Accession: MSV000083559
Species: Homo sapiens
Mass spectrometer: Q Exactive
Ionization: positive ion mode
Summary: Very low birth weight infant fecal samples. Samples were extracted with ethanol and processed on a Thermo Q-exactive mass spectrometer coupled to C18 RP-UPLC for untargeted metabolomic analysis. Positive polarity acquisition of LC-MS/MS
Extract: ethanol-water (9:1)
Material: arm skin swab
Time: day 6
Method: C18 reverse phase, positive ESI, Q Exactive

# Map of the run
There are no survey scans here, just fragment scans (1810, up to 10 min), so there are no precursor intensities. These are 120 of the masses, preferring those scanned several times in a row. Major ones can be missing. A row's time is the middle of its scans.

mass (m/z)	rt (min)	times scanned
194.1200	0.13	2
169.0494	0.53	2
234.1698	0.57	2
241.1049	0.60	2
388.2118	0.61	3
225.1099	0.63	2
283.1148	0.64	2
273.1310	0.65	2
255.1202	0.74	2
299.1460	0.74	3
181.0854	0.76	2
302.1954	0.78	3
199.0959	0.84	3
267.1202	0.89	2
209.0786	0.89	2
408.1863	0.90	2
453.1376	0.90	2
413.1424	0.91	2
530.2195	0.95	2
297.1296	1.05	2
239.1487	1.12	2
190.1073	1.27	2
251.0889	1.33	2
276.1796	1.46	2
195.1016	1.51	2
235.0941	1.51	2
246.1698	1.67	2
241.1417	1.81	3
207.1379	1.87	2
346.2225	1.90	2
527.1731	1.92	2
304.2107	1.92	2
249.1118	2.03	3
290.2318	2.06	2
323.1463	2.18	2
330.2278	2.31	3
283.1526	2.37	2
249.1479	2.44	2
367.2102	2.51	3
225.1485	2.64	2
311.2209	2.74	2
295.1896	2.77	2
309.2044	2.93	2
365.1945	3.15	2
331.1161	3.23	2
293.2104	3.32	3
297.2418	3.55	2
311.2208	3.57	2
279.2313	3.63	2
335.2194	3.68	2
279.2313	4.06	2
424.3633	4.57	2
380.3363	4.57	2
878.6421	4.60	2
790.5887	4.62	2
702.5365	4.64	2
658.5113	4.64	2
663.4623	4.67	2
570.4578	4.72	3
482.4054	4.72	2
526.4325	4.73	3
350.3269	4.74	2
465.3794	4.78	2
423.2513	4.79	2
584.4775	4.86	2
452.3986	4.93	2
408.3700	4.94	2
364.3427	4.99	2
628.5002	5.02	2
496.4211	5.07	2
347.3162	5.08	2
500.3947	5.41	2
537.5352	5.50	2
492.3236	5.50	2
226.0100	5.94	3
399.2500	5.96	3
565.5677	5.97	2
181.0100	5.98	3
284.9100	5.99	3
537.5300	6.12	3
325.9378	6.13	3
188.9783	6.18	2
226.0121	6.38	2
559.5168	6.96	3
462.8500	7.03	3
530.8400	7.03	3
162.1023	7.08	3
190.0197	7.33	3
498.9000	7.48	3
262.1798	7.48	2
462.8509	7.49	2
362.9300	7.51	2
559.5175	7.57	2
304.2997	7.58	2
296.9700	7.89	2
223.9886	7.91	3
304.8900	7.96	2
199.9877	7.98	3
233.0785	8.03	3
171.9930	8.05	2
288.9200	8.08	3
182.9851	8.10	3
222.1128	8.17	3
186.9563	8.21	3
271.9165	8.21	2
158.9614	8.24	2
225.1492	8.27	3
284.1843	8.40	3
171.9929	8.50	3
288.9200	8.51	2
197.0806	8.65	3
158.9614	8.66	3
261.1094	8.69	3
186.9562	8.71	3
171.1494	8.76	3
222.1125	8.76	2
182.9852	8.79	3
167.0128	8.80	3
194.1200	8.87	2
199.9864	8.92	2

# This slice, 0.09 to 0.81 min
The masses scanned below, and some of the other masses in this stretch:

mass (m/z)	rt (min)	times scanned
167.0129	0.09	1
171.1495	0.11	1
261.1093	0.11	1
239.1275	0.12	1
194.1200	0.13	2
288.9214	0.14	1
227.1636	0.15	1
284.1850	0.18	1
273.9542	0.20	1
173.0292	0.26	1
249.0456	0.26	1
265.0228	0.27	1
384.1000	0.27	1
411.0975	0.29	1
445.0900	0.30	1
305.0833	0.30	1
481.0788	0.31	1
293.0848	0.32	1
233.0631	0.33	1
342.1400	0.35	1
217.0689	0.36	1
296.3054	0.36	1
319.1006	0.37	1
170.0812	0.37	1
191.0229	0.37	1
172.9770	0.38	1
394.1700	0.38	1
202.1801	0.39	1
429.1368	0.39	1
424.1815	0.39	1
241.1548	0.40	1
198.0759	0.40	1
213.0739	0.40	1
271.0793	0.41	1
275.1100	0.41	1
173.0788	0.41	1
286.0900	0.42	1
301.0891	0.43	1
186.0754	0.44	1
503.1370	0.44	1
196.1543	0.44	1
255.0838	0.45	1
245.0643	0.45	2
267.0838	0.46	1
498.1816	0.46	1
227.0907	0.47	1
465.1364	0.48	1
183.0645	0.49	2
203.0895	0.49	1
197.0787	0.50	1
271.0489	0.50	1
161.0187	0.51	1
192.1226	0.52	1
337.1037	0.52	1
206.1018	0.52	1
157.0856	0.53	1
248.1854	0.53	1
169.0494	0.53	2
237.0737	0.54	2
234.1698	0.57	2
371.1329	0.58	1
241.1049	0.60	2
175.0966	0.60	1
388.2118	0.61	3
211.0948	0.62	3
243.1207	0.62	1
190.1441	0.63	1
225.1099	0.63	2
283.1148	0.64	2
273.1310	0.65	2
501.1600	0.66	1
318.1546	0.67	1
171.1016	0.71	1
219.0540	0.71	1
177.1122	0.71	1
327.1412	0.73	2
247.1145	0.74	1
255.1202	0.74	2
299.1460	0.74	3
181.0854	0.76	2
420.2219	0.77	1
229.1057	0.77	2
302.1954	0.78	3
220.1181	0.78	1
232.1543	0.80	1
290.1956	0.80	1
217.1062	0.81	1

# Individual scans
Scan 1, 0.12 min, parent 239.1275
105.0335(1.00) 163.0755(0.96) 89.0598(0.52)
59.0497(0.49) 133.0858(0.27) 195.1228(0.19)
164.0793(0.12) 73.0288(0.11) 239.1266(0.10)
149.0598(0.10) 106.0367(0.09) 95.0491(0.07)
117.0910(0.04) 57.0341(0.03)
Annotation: C13H19O4+; most likely C13H18O4 as [M+H]+. No structure assigned.
Annotated peaks:
  m/z 239.1266 C13H19O4+ (precursor)
  m/z 163.0755 C10H11O2+ (C3H8O2 lost)
  m/z 149.0598 C9H9O2+ (C4H10O2 lost)
  m/z 133.0858 C6H13O3+ (C7H6O lost)
  m/z 105.0335 C7H5O+ (C6H14O3 lost)
  m/z 95.0491 C6H7O+ (C7H12O3 lost)
  m/z 89.0598 C4H9O2+ (C9H10O2 lost)
  m/z 73.0288 C3H5O2+ (C10H14O2 lost)
  m/z 59.0497 C3H7O+ (C10H12O3 lost)
Candidates for C13H18O4 [M+H]+, with the chance of each:
  2-[2-(2-methoxyethoxy)ethoxy]-1-phenylethanone, COCCOCCOCC(=O)c1ccccc1: 0.14
  1-(2-hydroxypropoxy)propan-2-yl benzoate, CC(O)COCC(C)OC(=O)c1ccccc1: 0.09
  other: 0.77

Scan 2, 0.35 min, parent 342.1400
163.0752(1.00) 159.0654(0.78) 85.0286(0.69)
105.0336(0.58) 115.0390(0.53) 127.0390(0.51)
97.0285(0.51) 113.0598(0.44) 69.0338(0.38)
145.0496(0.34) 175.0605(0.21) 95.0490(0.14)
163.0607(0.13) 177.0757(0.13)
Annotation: C12H24NO10+; most likely C12H20O10 as [M+NH4]+. No structure assigned.
Annotated peaks:
  m/z 177.0757 C7H13O5+ (C5H11NO5 lost)
  m/z 175.0605 C7H11O5+ (C5H13NO5 lost)
  m/z 163.0752 C10H11O2+
  m/z 163.0607 C6H11O5+ (C6H13NO5 lost)
  m/z 159.0654 C7H11O4+ (C5H13NO6 lost)
  m/z 145.0496 C6H9O4+ (C6H15NO6 lost)
  m/z 127.0390 C6H7O3+
  m/z 115.0390 C5H7O3+
  m/z 113.0598 C6H9O2+
  m/z 105.0336 C7H5O+
  m/z 97.0285 C5H5O2+
  m/z 95.0490 C6H7O+
  m/z 85.0286 C4H5O2+
  m/z 69.0338 C4H5O+

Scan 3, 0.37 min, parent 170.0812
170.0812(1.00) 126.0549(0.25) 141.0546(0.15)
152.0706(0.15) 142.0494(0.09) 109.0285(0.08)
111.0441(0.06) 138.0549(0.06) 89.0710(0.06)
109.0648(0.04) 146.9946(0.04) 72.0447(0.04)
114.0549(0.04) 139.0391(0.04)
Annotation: Ion formula C8H12NO3+; adduct and structure open.
Annotated peaks:
  m/z 170.0812 C8H12NO3+ (precursor)
  m/z 152.0706 C8H10NO2+ (H2O lost)
  m/z 142.0494 C6H8NO3+ (C2H4 lost)
  m/z 141.0546 C7H9O3+ (CH3N lost)
  m/z 139.0391 C7H7O3+ (CH5N lost)
  m/z 138.0549 C7H8NO2+ (CH4O lost)
  m/z 126.0549 C6H8NO2+ (C2H4O lost)
  m/z 114.0549 C5H8NO2+ (C3H4O lost)
  m/z 111.0441 C6H7O2+ (C2H5NO lost)
  m/z 109.0648 C7H9O+ (CH3NO2 lost)
  m/z 109.0285 C6H5O2+ (C2H7NO lost)
  m/z 72.0447 C3H6NO+ (C5H6O2 lost)
Candidates for C8H12NO3 [M+H]+, with the chance of each:
  1-(2-hydroxyethyl)-2-methylpyridin-1-ium-3,4-diol, Cc1c(O)c(O)cc[n+]1CCO: 0.10
  other: 0.90

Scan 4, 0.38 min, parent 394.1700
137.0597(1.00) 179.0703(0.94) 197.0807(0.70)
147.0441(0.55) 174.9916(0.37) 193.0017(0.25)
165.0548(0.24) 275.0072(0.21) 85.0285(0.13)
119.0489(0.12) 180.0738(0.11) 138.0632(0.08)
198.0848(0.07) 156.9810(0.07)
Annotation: Ion formula C16H28NO10+; adduct and structure open.
Annotated peaks:
  m/z 197.0807 C10H13O4+ (C6H15NO6 lost)
  m/z 179.0703 C10H11O3+
  m/z 165.0548 C9H9O3+
  m/z 147.0441 C9H7O2+
  m/z 137.0597 C8H9O2+
  m/z 119.0489 C8H7O+
  m/z 85.0285 C4H5O2+

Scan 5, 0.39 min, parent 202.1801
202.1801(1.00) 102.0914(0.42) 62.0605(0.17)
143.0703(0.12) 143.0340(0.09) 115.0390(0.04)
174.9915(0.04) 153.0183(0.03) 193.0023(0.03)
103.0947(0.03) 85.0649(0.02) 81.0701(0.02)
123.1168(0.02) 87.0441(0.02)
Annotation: [M+H]+ of C11H23NO2; best candidate, uncertain: 4-Hydroxy-1-(2-hydroxyethyl)-2,2,6,6-tetramethylpiperidine, CC1(C)CC(O)CC(C)(C)N1CCO.
Annotated peaks:
  m/z 202.1801 C11H24NO2+ (precursor)
  m/z 123.1168 C9H15+
  m/z 102.0914 C5H12NO+ (C6H12O lost)
  m/z 87.0441 C4H7O2+ (C7H17N lost)
  m/z 85.0649 C5H9O+ (C6H15NO lost)
  m/z 81.0701 C6H9+
  m/z 62.0605 C2H8NO+ (C9H16O lost)
Candidates for C11H23NO2 [M+H]+, with the chance of each:
  4-Hydroxy-1-(2-hydroxyethyl)-2,2,6,6-tetramethylpiperidine, CC1(C)CC(O)CC(C)(C)N1CCO: 0.70
  other: 0.30

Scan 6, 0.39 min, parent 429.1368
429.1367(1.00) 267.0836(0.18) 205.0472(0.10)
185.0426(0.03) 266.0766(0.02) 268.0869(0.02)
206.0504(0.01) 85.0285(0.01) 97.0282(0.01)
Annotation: [M+Na]+ of C17H26O11; a weak lead is COc1cc(C(O)C(O)CO)cc(OC)c1OC1OC(CO)C(O)C(O)C1O or something close to it. Likely class: Organooxygen compounds.
Annotated peaks:
  m/z 429.1367 C17H26NaO11+ (precursor)
  m/z 267.0836 C11H16NaO6+ (C6H10O5 lost)
  m/z 266.0766 C11H15NaO6+•
  m/z 205.0472 C9H10NaO4+
  m/z 185.0426 C6H10NaO5+

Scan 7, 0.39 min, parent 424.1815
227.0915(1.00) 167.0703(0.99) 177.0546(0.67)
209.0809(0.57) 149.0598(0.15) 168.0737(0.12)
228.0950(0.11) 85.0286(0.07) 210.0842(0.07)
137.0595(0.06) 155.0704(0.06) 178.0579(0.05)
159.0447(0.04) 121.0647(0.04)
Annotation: Elutes with scan 6, and together they fit one molecule, C17H26O11, as [M+Na]+ there and [M+NH4]+ here. That would make the ion C17H30NO11+.
Annotated peaks:
  m/z 227.0915 C11H15O5+ (C6H15NO6 lost)
  m/z 209.0809 C11H13O4+
  m/z 177.0546 C10H9O3+
  m/z 167.0703 C9H11O3+
  m/z 159.0447 C10H7O2+
  m/z 155.0704 C8H11O3+
  m/z 149.0598 C9H9O2+
  m/z 137.0595 C8H9O2+
  m/z 121.0647 C8H9O+
  m/z 85.0286 C4H5O2+
Candidates for C17H26O11 [M+NH4]+, with the chance of each:
  COc1cc(C(O)C(O)CO)cc(OC)c1OC1OC(CO)C(O)C(O)C1O: 0.15
  COc1cc(C(O)C(CO)OC2OC(CO)C(O)C(O)C2O)cc(OC)c1O: 0.13
  COc1cc(C(OC2OC(CO)C(O)C(O)C2O)C(O)CO)cc(OC)c1O: 0.12
  COc1cc(C(O)C(O)COC2OC(CO)C(O)C(O)C2O)cc(OC)c1O: 0.03
  other: 0.57

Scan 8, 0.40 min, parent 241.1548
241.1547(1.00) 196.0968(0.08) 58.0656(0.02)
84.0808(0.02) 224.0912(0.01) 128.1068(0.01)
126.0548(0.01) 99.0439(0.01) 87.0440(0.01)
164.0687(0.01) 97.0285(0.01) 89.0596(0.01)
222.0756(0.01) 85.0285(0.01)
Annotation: Best ion formula, uncertain: C12H21N2O3+.
Annotated peaks:
  m/z 241.1547 C12H21N2O3+ (precursor)
  m/z 196.0968 C10H14NO3+ (C2H7N lost)
  m/z 128.1068 C7H14NO+ (C5H7NO2 lost)
  m/z 126.0548 C6H8NO2+ (C6H13NO lost)
  m/z 99.0439 C5H7O2+ (C7H14N2O lost)
  m/z 97.0285 C5H5O2+ (C7H16N2O lost)
  m/z 87.0440 C4H7O2+ (C8H14N2O lost)
  m/z 85.0285 C4H5O2+ (C8H16N2O lost)
  m/z 84.0808 C5H10N+ (C7H11NO3 lost)
  m/z 58.0656 C3H8N+ (C9H13NO3 lost)

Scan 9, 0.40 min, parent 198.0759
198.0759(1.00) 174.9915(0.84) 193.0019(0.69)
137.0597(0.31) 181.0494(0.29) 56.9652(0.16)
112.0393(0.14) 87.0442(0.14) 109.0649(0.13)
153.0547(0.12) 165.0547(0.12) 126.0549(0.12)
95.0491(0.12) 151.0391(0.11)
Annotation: Likely calcium adduct ion: CaC3H16N3O4+.

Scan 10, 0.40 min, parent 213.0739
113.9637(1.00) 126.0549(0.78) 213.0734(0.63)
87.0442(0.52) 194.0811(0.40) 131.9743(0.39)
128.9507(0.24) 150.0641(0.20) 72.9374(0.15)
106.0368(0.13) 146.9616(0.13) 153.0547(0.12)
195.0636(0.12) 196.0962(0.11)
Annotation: Precursor loses H2O to 195.0636. Fragments with one fitting formula: 87.0442 C4H7O2+. No formula scored well. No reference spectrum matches.

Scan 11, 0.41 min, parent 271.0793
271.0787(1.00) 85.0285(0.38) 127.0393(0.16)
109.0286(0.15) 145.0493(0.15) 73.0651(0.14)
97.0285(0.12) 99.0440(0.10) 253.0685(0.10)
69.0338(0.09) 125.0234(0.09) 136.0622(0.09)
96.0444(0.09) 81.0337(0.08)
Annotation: Best ion formula, uncertain: C10H16NaO7+. Another ion of the same compound would help confirm this.
Annotated peaks:
  m/z 271.0787 C10H16NaO7+ (precursor)
  m/z 253.0685 C10H14NaO6+ (H2O lost)
  m/z 145.0493 C6H9O4+ (C4H7NaO3 lost)
  m/z 127.0393 C6H7O3+ (C4H9NaO4 lost)
  m/z 125.0234 C6H5O3+
  m/z 109.0286 C6H5O2+
  m/z 99.0440 C5H7O2+ (C5H9NaO5 lost)
  m/z 97.0285 C5H5O2+ (C5H11NaO5 lost)
  m/z 85.0285 C4H5O2+ (C6H11NaO5 lost)
  m/z 81.0337 C5H5O+ (C5H11NaO6 lost)
  m/z 73.0651 C4H9O+ (C6H7NaO6 lost)
  m/z 69.0338 C4H5O+

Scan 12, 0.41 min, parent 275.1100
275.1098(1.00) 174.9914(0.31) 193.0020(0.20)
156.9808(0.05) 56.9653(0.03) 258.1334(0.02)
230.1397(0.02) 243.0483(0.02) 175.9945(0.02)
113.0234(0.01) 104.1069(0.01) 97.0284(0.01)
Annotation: Ion formula C10H20NaO7+; adduct and structure open. A better scan would help confirm this.

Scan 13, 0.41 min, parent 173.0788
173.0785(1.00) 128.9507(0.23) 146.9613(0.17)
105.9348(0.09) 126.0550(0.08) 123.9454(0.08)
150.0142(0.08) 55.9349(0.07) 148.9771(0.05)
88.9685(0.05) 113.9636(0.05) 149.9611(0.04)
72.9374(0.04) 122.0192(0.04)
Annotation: Best ion formula, uncertain: C6H14NaO4+. A better scan would help confirm this.

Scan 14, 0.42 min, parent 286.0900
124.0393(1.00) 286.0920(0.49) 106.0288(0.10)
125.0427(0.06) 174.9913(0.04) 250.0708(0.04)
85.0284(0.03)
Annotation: C12H16NO7+; most likely C12H15NO7 as [M+H]+. No structure assigned.
Annotated peaks:
  m/z 286.0920 C12H16NO7+ (precursor)
  m/z 124.0393 C6H6NO2+ (C6H10O5 lost)
  m/z 106.0288 C6H4NO+ (C6H12O6 lost)

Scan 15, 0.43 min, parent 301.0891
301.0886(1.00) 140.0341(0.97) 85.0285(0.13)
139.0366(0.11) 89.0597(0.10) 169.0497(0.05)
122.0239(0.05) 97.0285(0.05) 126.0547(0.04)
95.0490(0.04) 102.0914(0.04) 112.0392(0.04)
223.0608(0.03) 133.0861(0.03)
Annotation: Ion formula C11H18NaO8+; adduct and structure open. A better scan would help confirm this.

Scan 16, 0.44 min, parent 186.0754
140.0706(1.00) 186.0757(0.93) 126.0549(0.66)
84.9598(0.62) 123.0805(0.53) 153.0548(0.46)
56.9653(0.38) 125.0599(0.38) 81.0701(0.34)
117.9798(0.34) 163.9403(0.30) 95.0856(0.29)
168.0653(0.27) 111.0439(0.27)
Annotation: Ion formula C8H12NO4+; adduct and structure open.
Annotated peaks:
  m/z 186.0757 C8H12NO4+ (precursor)
  m/z 168.0653 C8H10NO3+ (H2O lost)
  m/z 140.0706 C7H10NO2+ (CH2O2 lost)
  m/z 126.0549 C6H8NO2+ (C2H4O2 lost)
  m/z 125.0599 C7H9O2+ (CH3NO2 lost)
  m/z 111.0439 C6H7O2+ (C2H5NO2 lost)
  m/z 95.0856 C7H11+ (CHNO4 lost)
  m/z 81.0701 C6H9+ (C2H3NO4 lost)
Candidates for C8H11NO4 [M+H]+, with the chance of each:
  Eglumegad, NC1(C(=O)O)CCC2C(C(=O)O)C21: 0.10
  2,4,10-trioxatricyclo[3.3.1.13,7]decane-3-carboxamide, NC(=O)C12OC3CC(CC(C3)O1)O2: 0.04
  other: 0.86

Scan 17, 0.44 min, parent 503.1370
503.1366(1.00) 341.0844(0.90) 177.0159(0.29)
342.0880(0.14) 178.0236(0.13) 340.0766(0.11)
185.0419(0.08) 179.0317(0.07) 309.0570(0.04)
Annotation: C19H28NaO14+; most likely C19H28O14 as [M+Na]+. No structure assigned.
Annotated peaks:
  m/z 503.1366 C19H28NaO14+ (precursor)
  m/z 341.0844 C13H18NaO9+ (C6H10O5 lost)
  m/z 340.0766 C13H17NaO9+•
  m/z 185.0419 C6H10NaO5+
  m/z 179.0317 C7H8NaO4+
  m/z 178.0236 C7H7NaO4+•
  m/z 177.0159 C7H6NaO4+
Candidates for C19H28O14 [M+Na]+, with the chance of each:
  COc1cc(O)cc(OC2OC(CO)C(O)C(O)C2O)c1OC1OC(CO)C(O)C(O)C1O (in silico): 0.11
  COc1c(OC2OC(CO)C(O)C(O)C2O)ccc(OC2OC(CO)C(O)C(O)C2O)c1O (in silico): 0.04
  COc1cc(OC2OC(CO)C(O)C(O)C2O)cc(O)c1OC1OC(CO)C(O)C(O)C1O (in silico): 0.04
  other: 0.81

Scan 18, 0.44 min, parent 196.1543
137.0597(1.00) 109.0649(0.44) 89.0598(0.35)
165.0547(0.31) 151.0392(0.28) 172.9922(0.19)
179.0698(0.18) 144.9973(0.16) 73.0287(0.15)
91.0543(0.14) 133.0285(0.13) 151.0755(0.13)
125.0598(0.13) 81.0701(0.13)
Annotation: Ion formula C8H22NO4+; adduct and structure open. A better scan would help confirm this. Some main peaks are unassigned, so the spectrum may be mixed.

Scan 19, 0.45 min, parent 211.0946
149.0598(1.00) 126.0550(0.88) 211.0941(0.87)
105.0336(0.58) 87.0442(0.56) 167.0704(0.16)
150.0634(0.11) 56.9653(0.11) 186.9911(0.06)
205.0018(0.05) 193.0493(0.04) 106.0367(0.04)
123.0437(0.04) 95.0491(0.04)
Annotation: Ion formula C9H16NaO4+; adduct and structure open. Another ion of the same compound would help confirm this.

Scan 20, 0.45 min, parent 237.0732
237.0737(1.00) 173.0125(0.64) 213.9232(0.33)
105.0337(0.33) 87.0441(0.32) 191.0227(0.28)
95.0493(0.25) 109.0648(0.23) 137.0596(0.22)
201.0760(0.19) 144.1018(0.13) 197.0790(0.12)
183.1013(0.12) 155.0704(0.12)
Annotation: Best ion formula, uncertain: C10H14NaO5+. Another ion of the same compound would help confirm this.
Annotated peaks:
  m/z 237.0737 C10H14NaO5+ (precursor)
  m/z 201.0760 C9H13O5+ (CHNa lost)
  m/z 155.0704 C8H11O3+ (C2H3NaO2 lost)
  m/z 137.0596 C8H9O2+ (C2H5NaO3 lost)
  m/z 109.0648 C7H9O+ (C3H5NaO4 lost)
  m/z 105.0337 C7H5O+
  m/z 95.0493 C6H7O+ (C4H7NaO4 lost)
  m/z 87.0441 C4H7O2+ (C6H7NaO3 lost)

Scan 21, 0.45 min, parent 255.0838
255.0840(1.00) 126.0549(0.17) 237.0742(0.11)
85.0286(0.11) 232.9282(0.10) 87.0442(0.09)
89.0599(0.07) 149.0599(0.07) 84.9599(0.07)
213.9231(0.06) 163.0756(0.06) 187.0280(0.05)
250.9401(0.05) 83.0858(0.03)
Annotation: C10H16NaO6+; most likely C10H16O6 as [M+Na]+. No structure assigned. A better scan would help confirm this.
Annotated peaks:
  m/z 255.0840 C10H16NaO6+ (precursor)
  m/z 237.0742 C10H14NaO5+ (H2O lost)
  m/z 163.0756 C10H11O2+
  m/z 149.0599 C9H9O2+
  m/z 89.0599 C4H9O2+ (C6H7NaO4 lost)
  m/z 87.0442 C4H7O2+ (C6H9NaO4 lost)
  m/z 85.0286 C4H5O2+ (C6H11NaO4 lost)
  m/z 83.0858 C6H11+ (C4H5NaO6 lost)

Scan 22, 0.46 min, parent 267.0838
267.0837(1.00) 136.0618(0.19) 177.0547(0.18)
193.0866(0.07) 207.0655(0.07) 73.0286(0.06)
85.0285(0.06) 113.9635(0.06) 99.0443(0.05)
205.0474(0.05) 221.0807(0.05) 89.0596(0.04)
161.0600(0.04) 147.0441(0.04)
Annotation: Best ion formula, uncertain: C11H16NaO6+. A better scan would help confirm this.
Annotated peaks:
  m/z 267.0837 C11H16NaO6+ (precursor)
  m/z 207.0655 C11H11O4+
  m/z 205.0474 C9H10NaO4+ (C2H6O2 lost)
  m/z 193.0866 C11H13O3+
  m/z 177.0547 C10H9O3+
  m/z 161.0600 C10H9O2+
  m/z 147.0441 C9H7O2+
  m/z 99.0443 C5H7O2+ (C6H9NaO4 lost)
  m/z 89.0596 C4H9O2+ (C7H7NaO4 lost)
  m/z 85.0285 C4H5O2+ (C7H11NaO4 lost)
  m/z 73.0286 C3H5O2+ (C8H11NaO4 lost)

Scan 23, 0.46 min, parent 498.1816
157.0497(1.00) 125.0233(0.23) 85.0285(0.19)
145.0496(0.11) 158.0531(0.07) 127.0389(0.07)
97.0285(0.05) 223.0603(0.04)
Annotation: Elutes with scan 17, and together they fit one molecule, C19H28O14, as [M+Na]+ there and [M+NH4]+ here. The ion is then C19H32NO14+.
Annotated peaks:
  m/z 223.0603 C11H11O5+
  m/z 157.0497 C7H9O4+
  m/z 145.0496 C6H9O4+
  m/z 127.0389 C6H7O3+
  m/z 97.0285 C5H5O2+
  m/z 85.0285 C4H5O2+

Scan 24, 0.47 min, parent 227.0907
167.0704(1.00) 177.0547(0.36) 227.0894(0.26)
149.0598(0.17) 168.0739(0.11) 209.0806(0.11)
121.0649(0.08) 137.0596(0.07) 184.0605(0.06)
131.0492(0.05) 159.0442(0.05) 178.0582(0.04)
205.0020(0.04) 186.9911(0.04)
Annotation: C11H15O5+; most likely C11H14O5 as [M+H]+. No structure assigned.
Annotated peaks:
  m/z 227.0894 C11H15O5+ (precursor)
  m/z 209.0806 C11H13O4+ (H2O lost)
  m/z 177.0547 C10H9O3+
  m/z 167.0704 C9H11O3+ (C2H4O2 lost)
  m/z 159.0442 C10H7O2+
  m/z 149.0598 C9H9O2+ (C2H6O3 lost)
  m/z 137.0596 C8H9O2+ (C3H6O3 lost)
  m/z 131.0492 C9H7O+
  m/z 121.0649 C8H9O+ (C3H6O4 lost)

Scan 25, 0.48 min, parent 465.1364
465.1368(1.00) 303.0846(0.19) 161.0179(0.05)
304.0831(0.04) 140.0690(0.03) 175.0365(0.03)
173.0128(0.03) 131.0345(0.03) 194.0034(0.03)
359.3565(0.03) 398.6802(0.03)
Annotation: Best ion formula, uncertain: C20H26NaO11+.
Annotated peaks:
  m/z 465.1368 C20H26NaO11+ (precursor)
  m/z 303.0846 C14H16NaO6+ (C6H10O5 lost)
  m/z 175.0365 C8H8NaO3+
  m/z 131.0345 C5H7O4+
Candidates for C20H26O11 [M+Na]+, with the chance of each:
  COc1cc(C2OCC3C(=O)OCC32)cc(OC)c1OC1OC(CO)C(O)C(O)C1O: 0.13
  other: 0.87

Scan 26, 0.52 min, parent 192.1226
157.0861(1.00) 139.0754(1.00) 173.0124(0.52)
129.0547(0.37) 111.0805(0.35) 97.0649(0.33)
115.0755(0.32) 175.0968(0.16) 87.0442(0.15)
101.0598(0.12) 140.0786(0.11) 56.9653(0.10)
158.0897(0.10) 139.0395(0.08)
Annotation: C8H18NO4+; most likely C8H14O4 as [M+NH4]+. No structure assigned.
Annotated peaks:
  m/z 175.0968 C8H15O4+ (NH3 lost)
  m/z 157.0861 C8H13O3+ (H2O + NH3 lost)
  m/z 139.0754 C8H11O2+ (2 H2O + NH3 lost)
  m/z 129.0547 C6H9O3+
  m/z 115.0755 C6H11O2+ (C2H7NO2 lost)
  m/z 111.0805 C7H11O+
  m/z 101.0598 C5H9O2+ (C3H9NO2 lost)
  m/z 97.0649 C6H9O+
  m/z 87.0442 C4H7O2+ (C4H11NO2 lost)

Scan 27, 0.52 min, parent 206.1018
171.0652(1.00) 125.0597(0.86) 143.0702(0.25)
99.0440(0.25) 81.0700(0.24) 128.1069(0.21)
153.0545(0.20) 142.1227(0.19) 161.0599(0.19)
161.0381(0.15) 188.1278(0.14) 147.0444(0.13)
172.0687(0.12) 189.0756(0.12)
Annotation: Ion formula C8H16NO5+; adduct and structure open.
Annotated peaks:
  m/z 189.0756 C8H13O5+ (NH3 lost)
  m/z 171.0652 C8H11O4+ (H2O + NH3 lost)
  m/z 153.0545 C8H9O3+ (2 H2O + NH3 lost)
  m/z 143.0702 C7H11O3+ (CH5NO2 lost)
  m/z 125.0597 C7H9O2+
  m/z 99.0440 C5H7O2+ (C3H9NO3 lost)
  m/z 81.0700 C6H9+ (C2H7NO5 lost)

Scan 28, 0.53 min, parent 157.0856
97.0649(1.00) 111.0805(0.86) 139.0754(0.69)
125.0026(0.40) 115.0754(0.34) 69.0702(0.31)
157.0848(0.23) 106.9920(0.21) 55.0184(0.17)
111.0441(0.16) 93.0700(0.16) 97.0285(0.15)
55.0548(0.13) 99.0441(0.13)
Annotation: Appears at about the same time as scan 26, and the two masses fit one molecule, C8H14O4, as [M+NH4]+ there and [M+H-H2O]+ here. The ion is then C8H13O3+.
Annotated peaks:
  m/z 157.0848 C8H13O3+ (precursor)
  m/z 139.0754 C8H11O2+ (H2O lost)
  m/z 115.0754 C6H11O2+ (C2H2O lost)
  m/z 111.0805 C7H11O+ (CH2O2 lost)
  m/z 111.0441 C6H7O2+ (C2H6O lost)
  m/z 99.0441 C5H7O2+ (C3H6O lost)
  m/z 97.0649 C6H9O+ (C2H4O2 lost)
  m/z 97.0285 C5H5O2+ (C3H8O lost)
  m/z 93.0700 C7H9+ (CH2O2 + H2O lost)
  m/z 69.0702 C5H9+ (C3H4O3 lost)
  m/z 55.0548 C4H7+ (C4H6O3 lost)
  m/z 55.0184 C3H3O+ (C5H10O2 lost)

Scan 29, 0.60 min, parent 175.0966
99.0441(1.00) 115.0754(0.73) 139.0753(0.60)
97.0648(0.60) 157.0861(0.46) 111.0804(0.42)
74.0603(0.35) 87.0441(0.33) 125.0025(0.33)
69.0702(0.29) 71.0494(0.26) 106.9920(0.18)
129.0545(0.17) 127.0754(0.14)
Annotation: Ion formula C8H15O4+; adduct and structure open.
Annotated peaks:
  m/z 157.0861 C8H13O3+ (H2O lost)
  m/z 139.0753 C8H11O2+ (2 H2O lost)
  m/z 129.0545 C6H9O3+ (C2H6O lost)
  m/z 127.0754 C7H11O2+ (CH4O2 lost)
  m/z 115.0754 C6H11O2+ (C2H4O2 lost)
  m/z 111.0804 C7H11O+ (CH2O2 + H2O lost)
  m/z 99.0441 C5H7O2+ (C3H8O2 lost)
  m/z 97.0648 C6H9O+ (C2H6O3 lost)
  m/z 87.0441 C4H7O2+ (C4H8O2 lost)
  m/z 71.0494 C4H7O+ (C4H8O3 lost)
  m/z 69.0702 C5H9+ (C3H6O4 lost)

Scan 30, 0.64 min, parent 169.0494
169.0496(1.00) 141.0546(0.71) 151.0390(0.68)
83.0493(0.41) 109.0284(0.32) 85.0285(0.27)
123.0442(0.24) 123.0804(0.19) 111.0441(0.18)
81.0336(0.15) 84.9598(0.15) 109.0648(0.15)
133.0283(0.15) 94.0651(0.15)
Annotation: Ion formula C8H9O4+; adduct and structure open.
Annotated peaks:
  m/z 169.0496 C8H9O4+ (precursor)
  m/z 151.0390 C8H7O3+ (H2O lost)
  m/z 141.0546 C7H9O3+ (CO lost)
  m/z 133.0283 C8H5O2+ (2 H2O lost)
  m/z 123.0442 C7H7O2+ (CH2O2 lost)
  m/z 111.0441 C6H7O2+ (C2H2O2 lost)
  m/z 109.0284 C6H5O2+ (C2H4O2 lost)
  m/z 85.0285 C4H5O2+ (C4H4O2 lost)
  m/z 83.0493 C5H7O+ (C3H2O3 lost)
  m/z 81.0336 C5H5O+ (C3H4O3 lost)

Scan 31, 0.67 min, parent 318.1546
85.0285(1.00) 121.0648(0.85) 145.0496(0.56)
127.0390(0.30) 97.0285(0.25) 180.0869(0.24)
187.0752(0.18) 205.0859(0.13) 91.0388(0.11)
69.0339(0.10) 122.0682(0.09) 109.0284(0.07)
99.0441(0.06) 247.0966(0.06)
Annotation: Ion formula C14H24NO7+; adduct and structure open. Likely class: Organooxygen compounds.
Annotated peaks:
  m/z 247.0966 C14H15O4+
  m/z 205.0859 C12H13O3+
  m/z 187.0752 C12H11O2+
  m/z 180.0869 C6H14NO5+ (C8H10O2 lost)
  m/z 145.0496 C6H9O4+ (C8H15NO3 lost)
  m/z 127.0390 C6H7O3+ (C8H17NO4 lost)
  m/z 121.0648 C8H9O+ (C6H15NO6 lost)
  m/z 109.0284 C6H5O2+
  m/z 99.0441 C5H7O2+
  m/z 97.0285 C5H5O2+
  m/z 91.0388 C3H7O3+
  m/z 85.0285 C4H5O2+
  m/z 69.0339 C4H5O+

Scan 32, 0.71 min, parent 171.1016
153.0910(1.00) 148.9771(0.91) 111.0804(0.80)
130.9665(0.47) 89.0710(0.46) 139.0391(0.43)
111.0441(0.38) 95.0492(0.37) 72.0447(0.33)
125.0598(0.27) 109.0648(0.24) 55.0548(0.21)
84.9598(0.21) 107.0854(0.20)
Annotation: C9H15O3+; most likely C9H14O3 as [M+H]+. No structure assigned.
Annotated peaks:
  m/z 153.0910 C9H13O2+ (H2O lost)
  m/z 125.0598 C7H9O2+ (C2H6O lost)
  m/z 111.0804 C7H11O+ (C2H4O2 lost)
  m/z 111.0441 C6H7O2+ (C3H8O lost)
  m/z 109.0648 C7H9O+ (C2H6O2 lost)
  m/z 107.0854 C8H11+ (CH2O2 + H2O lost)
  m/z 95.0492 C6H7O+ (C3H8O2 lost)
  m/z 55.0548 C4H7+ (C5H8O3 lost)

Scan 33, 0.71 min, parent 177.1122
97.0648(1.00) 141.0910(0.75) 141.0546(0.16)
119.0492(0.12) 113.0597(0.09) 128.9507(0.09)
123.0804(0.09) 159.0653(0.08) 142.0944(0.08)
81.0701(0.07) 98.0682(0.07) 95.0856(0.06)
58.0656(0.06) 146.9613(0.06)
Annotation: C8H17O4+; most likely C8H16O4 as [M+H]+. No structure assigned.
Annotated peaks:
  m/z 141.0910 C8H13O2+ (2 H2O lost)
  m/z 123.0804 C8H11O+ (3 H2O lost)
  m/z 113.0597 C6H9O2+
  m/z 97.0648 C6H9O+
  m/z 95.0856 C7H11+
  m/z 81.0701 C6H9+
Candidates for C8H16O4 [M+H]+, with the chance of each:
  CC(O)C1(O)CCC(O)OC1C (in silico): 0.18
  2,3-Dihydropyrenophorolic acid, CC(O)CCC(O)CCC(=O)O: 0.04
  other: 0.78

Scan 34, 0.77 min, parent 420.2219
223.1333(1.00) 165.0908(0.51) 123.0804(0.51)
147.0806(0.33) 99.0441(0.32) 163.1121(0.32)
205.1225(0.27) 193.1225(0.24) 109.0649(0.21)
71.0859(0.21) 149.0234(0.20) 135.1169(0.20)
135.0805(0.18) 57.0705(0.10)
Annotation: C19H34NO9+; most likely C19H30O9 as [M+NH4]+. No structure assigned.
Annotated peaks:
  m/z 223.1333 C13H19O3+ (C6H15NO6 lost)
  m/z 205.1225 C13H17O2+
  m/z 193.1225 C12H17O2+
  m/z 165.0908 C10H13O2+
  m/z 163.1121 C11H15O+
  m/z 149.0234 C8H5O3+
  m/z 147.0806 C10H11O+
  m/z 135.1169 C10H15+
  m/z 135.0805 C9H11O+
  m/z 123.0804 C8H11O+
  m/z 109.0649 C7H9O+
  m/z 99.0441 C5H7O2+
  m/z 71.0859 C5H11+
  m/z 57.0705 C4H9+

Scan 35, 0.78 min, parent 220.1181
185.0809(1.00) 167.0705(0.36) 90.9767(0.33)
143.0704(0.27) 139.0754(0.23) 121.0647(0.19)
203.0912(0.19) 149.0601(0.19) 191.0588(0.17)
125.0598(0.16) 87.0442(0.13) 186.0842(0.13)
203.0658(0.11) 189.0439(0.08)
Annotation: C9H18NO5+; most likely C9H14O5 as [M+NH4]+. No structure assigned.
Annotated peaks:
  m/z 203.0912 C9H15O5+ (NH3 lost)
  m/z 185.0809 C9H13O4+ (H2O + NH3 lost)
  m/z 167.0705 C9H11O3+ (2 H2O + NH3 lost)
  m/z 149.0601 C9H9O2+
  m/z 143.0704 C7H11O3+ (C2H7NO2 lost)
  m/z 139.0754 C8H11O2+
  m/z 125.0598 C7H9O2+
  m/z 121.0647 C8H9O+
  m/z 87.0442 C4H7O2+ (C5H11NO3 lost)
Candidates for C9H14O5 [M+NH4]+, with the chance of each:
  3-hydroxy-4-(6-oxooxan-2-yl)butanoic acid, O=C(O)CC(O)CC1CCCC(=O)O1: 0.04
  4-oxononanedioic acid, O=C(O)CCCCC(=O)CCC(=O)O: 0.04
  O=C(O)CCC1CCC(CC(=O)O)O1 (in silico): 0.03
  other: 0.89

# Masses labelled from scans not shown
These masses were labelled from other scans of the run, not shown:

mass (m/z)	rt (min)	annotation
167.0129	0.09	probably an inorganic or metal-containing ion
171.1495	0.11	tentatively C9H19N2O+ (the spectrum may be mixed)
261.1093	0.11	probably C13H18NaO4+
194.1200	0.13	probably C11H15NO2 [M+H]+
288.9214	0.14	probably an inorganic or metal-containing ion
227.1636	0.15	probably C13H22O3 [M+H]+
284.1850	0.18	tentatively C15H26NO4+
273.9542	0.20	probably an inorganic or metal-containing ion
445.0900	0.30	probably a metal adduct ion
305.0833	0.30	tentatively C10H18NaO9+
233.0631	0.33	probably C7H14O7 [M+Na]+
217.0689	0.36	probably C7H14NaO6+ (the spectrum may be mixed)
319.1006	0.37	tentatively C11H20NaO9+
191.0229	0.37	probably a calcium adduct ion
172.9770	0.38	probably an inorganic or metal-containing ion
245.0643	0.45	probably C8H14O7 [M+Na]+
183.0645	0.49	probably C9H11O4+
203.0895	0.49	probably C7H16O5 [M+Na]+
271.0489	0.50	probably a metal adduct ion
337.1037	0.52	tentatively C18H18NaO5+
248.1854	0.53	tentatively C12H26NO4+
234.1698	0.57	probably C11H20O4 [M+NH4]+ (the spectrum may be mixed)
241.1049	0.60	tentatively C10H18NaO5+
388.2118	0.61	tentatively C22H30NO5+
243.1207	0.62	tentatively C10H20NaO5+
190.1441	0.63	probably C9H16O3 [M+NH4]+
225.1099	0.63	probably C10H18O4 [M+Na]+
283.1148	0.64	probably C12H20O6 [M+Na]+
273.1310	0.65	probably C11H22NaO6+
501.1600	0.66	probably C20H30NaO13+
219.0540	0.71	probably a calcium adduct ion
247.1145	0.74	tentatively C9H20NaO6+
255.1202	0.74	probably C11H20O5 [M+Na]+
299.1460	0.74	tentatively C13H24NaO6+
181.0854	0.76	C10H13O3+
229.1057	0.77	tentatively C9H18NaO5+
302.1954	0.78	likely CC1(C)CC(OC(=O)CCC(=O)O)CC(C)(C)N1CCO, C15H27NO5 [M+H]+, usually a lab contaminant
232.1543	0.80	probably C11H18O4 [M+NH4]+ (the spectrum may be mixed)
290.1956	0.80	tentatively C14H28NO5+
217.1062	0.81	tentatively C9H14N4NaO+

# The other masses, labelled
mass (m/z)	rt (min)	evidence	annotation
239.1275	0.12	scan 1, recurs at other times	probably C13H18O4 [M+H]+ (perhaps background, or a peak's tail)
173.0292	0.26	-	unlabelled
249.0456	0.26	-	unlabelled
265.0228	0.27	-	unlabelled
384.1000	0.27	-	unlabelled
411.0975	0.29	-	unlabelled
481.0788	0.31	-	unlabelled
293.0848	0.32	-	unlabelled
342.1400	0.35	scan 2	probably C12H20O10 [M+NH4]+
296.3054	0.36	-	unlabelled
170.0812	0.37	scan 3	C8H12NO3+
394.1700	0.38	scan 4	C16H28NO10+
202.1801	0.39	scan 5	tentatively 4-Hydroxy-1-(2-hydroxyethyl)-2,2,6,6-tetramethylpiperidine, C11H23NO2 [M+H]+, usually a lab contaminant
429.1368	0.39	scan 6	tentatively COc1cc(C(O)C(O)CO)cc(OC)c1OC1OC(CO)C(O)C(O)C1O or an isomer, C17H26O11 [M+Na]+
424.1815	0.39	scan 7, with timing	probably [M+NH4]+ of the molecule that gives 429.1368 (C17H26O11)
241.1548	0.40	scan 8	tentatively C12H21N2O3+
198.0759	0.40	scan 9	probably a calcium adduct ion
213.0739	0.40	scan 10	unlabelled
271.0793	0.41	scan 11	tentatively C10H16NaO7+
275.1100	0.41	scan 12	probably C10H20NaO7+
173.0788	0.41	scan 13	tentatively C6H14NaO4+
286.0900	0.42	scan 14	probably C12H15NO7 [M+H]+
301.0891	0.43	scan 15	probably C11H18NaO8+
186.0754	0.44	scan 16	C8H12NO4+
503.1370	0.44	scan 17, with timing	probably [M+Na]+ of the molecule that gives 498.1816 (C19H28O14)
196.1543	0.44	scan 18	probably C8H22NO4+ (the spectrum may be mixed)
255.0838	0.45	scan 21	probably C10H16O6 [M+Na]+
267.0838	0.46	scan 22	tentatively C11H16NaO6+
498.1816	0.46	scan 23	probably C19H28O14 [M+NH4]+
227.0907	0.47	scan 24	probably C11H14O5 [M+H]+
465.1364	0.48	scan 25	tentatively C20H26NaO11+
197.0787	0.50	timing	probably [M+Na]+ of the molecule that gives 192.1226 (C8H14O4)
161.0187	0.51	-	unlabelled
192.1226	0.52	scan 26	probably C8H14O4 [M+NH4]+
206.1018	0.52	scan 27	C8H16NO5+
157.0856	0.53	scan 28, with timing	probably [M+H-H2O]+ of the molecule that gives 192.1226 (C8H14O4)
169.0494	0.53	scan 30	C8H9O4+
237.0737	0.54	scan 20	tentatively C10H14NaO5+
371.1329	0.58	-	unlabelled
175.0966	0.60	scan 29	C8H15O4+
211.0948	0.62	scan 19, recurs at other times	probably C9H16NaO4+ (perhaps background, or a peak's tail)
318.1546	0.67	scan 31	C14H24NO7+
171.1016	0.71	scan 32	probably C9H14O3 [M+H]+
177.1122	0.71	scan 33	probably C8H16O4 [M+H]+
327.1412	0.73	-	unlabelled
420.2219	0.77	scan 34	probably C19H30O9 [M+NH4]+
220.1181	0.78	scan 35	probably C9H14O5 [M+NH4]+

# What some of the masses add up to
- At 0.39 min, 2 masses probably come from one molecule, tentatively COc1cc(C(O)C(O)CO)cc(OC)c1OC1OC(CO)C(O)C(O)C1O or an isomer (C17H26O11): 429.1368 [M+Na]+ and 424.1815 [M+NH4]+.
- At 0.46 min, 2 masses probably come from one molecule, C19H28O14: 498.1816 [M+NH4]+ and 503.1370 [M+Na]+.
- At 0.52 min, 3 masses probably come from one molecule, C8H14O4: 192.1226 [M+NH4]+, 197.0787 [M+Na]+ and 157.0856 [M+H-H2O]+.